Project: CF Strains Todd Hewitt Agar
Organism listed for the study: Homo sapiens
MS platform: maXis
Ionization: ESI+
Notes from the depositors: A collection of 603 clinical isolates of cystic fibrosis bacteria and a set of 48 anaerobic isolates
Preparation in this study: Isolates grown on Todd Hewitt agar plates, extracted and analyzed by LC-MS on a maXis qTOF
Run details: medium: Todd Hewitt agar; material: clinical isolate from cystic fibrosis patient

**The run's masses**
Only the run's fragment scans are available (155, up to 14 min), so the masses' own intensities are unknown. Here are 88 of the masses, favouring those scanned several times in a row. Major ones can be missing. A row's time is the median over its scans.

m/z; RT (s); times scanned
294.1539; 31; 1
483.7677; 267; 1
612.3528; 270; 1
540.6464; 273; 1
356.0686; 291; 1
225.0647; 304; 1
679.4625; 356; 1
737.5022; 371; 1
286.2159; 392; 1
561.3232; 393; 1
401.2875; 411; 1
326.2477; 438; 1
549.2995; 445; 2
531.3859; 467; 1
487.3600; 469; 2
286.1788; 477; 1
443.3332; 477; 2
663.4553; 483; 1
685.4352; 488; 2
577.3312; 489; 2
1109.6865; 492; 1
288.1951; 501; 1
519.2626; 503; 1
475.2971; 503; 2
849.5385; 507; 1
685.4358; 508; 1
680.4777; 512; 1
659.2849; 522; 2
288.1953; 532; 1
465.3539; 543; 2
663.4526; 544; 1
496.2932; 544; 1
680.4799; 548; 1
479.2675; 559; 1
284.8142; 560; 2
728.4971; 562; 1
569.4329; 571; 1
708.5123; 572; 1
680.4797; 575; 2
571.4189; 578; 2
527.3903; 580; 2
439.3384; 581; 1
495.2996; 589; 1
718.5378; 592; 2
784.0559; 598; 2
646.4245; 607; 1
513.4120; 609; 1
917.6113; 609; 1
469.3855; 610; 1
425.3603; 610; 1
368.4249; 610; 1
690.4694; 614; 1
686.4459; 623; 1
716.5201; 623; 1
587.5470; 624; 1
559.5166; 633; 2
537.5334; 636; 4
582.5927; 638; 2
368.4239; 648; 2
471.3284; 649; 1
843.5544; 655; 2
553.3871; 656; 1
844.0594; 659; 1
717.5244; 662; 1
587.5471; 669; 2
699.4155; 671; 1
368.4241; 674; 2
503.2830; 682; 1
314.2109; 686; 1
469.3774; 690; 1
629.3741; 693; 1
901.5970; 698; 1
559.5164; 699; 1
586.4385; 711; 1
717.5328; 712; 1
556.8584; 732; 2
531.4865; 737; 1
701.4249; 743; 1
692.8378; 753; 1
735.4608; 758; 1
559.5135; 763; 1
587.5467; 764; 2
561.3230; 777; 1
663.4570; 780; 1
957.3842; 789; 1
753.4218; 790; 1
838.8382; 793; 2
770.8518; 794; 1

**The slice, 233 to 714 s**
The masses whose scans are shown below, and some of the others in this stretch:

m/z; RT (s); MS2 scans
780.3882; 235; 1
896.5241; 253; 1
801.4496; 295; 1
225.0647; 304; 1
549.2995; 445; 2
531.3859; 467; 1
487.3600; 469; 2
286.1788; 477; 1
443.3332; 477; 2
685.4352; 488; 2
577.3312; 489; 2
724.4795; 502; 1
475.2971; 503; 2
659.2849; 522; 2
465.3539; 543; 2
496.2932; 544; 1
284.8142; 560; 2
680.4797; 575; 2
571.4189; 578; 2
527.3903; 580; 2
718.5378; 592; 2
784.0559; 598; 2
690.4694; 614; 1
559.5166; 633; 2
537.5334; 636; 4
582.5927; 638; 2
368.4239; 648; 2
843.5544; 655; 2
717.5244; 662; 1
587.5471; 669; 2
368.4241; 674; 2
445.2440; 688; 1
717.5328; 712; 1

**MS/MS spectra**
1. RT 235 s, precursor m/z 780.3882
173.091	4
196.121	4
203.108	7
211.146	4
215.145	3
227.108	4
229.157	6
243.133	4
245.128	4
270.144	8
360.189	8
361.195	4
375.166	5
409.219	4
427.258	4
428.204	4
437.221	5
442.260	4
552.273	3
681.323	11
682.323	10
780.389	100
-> Likely formula C37H55N7O10 ([M+Na]+, ion C37H55N7NaO10+). Another ion of the same compound would help confirm this.

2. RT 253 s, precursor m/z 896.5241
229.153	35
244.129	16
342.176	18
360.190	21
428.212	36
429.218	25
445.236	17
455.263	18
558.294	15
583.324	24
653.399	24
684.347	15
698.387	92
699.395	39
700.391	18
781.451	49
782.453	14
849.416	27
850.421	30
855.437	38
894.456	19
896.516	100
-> Tentative composition C45H70N9O10+. Another ion of the same compound would help confirm this.

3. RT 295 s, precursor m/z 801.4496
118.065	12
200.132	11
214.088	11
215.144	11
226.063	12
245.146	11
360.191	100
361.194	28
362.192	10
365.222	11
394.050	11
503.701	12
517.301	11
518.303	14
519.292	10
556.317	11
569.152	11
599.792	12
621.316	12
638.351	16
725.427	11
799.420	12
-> By mass alone: 118.065 C8H8N+. Formula: undetermined. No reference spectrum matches.

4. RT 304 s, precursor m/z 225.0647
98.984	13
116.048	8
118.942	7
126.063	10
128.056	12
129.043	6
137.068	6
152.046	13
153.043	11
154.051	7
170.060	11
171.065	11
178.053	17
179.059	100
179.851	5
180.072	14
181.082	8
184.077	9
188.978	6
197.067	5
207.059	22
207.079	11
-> Mass differences fit CH2O2 to 179.059. Tentatively phenazine-1-carboxylic acid, O=C(O)c1cccc2nc3ccccc3nc12 or a related isomer (C13H8N2O2, [M+H]+).
Structure candidates for C13H8N2O2 [M+H]+, most likely first: phenazine-1-carboxylic acid, O=C(O)c1cccc2nc3ccccc3nc12 (0.43) | something else (0.57)

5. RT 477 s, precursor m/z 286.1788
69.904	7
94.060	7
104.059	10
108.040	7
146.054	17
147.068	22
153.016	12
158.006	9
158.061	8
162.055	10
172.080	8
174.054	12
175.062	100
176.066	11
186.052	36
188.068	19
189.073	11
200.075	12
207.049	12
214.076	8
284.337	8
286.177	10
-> Fragments: 174.054 C10H8NO2+, 162.055 C9H8NO2+. Tentative composition C18H24NO2+.
Structure candidates for C18H23NO2 [M+H]+, most likely first: 1-hydroxy-2-(non-1-en-1-yl)quinolin-4-one, CCCCCCCC=Cc1cc(=O)c2ccccc2n1O (0.12) | something else (0.88)

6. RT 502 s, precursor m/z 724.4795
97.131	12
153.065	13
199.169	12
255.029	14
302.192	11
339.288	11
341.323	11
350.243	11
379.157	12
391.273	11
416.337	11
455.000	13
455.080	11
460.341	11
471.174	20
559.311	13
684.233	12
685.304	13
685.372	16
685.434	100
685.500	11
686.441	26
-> Tentative formulas, best first: C43H66NO8+, score 0.13. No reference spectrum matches.

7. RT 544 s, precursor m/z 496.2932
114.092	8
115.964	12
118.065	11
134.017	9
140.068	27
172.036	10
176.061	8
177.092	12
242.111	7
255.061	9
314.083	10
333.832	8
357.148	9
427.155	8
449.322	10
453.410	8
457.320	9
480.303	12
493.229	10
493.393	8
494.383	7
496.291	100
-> By mass alone: 118.065 C8H8N+, 114.092 C6H12NO+. Formula: undetermined. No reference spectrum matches.

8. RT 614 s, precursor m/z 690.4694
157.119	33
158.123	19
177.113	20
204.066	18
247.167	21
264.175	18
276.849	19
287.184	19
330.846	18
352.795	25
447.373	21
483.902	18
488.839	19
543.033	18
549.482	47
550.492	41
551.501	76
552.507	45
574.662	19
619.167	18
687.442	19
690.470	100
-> Tentative formulas, best first: C36H69NO9P+, score 0.09. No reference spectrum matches.

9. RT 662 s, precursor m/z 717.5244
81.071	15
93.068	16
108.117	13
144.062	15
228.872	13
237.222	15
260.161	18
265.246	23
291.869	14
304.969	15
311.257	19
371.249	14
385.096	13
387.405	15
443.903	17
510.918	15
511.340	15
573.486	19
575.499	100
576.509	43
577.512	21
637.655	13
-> Tentative composition C39H75NO8P+. The selected precursor is its M+1 isotope peak.

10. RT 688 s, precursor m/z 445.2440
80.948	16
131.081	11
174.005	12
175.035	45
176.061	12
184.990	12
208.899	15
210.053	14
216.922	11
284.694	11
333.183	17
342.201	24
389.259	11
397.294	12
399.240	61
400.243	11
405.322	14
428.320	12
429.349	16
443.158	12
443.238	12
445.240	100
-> Mass differences fit CH2O2 to 399.240. Tentative formulas, best first: C23H33N4O5+, score 0.14. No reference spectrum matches.

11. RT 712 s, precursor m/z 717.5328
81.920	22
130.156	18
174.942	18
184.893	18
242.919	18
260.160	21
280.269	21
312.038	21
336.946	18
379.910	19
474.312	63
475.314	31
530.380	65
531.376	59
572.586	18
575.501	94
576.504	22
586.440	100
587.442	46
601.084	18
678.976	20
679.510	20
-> Tentative formulas, best first: C40H79O6P2+, score 0.17. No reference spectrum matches.

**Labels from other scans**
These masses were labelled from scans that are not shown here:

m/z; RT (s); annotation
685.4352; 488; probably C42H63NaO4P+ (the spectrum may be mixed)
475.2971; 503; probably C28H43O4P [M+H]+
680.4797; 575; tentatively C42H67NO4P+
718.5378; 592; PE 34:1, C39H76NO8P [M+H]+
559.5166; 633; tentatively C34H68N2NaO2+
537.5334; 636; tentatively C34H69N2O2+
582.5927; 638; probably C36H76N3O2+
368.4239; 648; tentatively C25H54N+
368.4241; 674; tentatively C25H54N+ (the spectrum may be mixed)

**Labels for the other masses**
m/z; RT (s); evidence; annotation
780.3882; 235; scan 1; probably C37H55N7O10 [M+Na]+
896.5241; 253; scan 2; tentatively C45H70N9O10+
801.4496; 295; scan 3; not assigned
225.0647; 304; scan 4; tentatively phenazine-1-carboxylic acid or an isomer, C13H8N2O2 [M+H]+
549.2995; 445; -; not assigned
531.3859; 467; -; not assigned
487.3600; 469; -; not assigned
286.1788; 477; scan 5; tentatively C18H24NO2+
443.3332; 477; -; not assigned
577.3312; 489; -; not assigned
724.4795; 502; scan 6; not assigned
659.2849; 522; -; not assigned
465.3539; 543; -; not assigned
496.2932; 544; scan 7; not assigned
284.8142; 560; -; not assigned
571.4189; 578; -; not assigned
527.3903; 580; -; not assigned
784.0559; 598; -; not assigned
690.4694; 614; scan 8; not assigned
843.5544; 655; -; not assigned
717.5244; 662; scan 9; perhaps an isotope peak of C39H75NO8P+
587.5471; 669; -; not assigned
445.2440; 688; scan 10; not assigned
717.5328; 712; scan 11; not assigned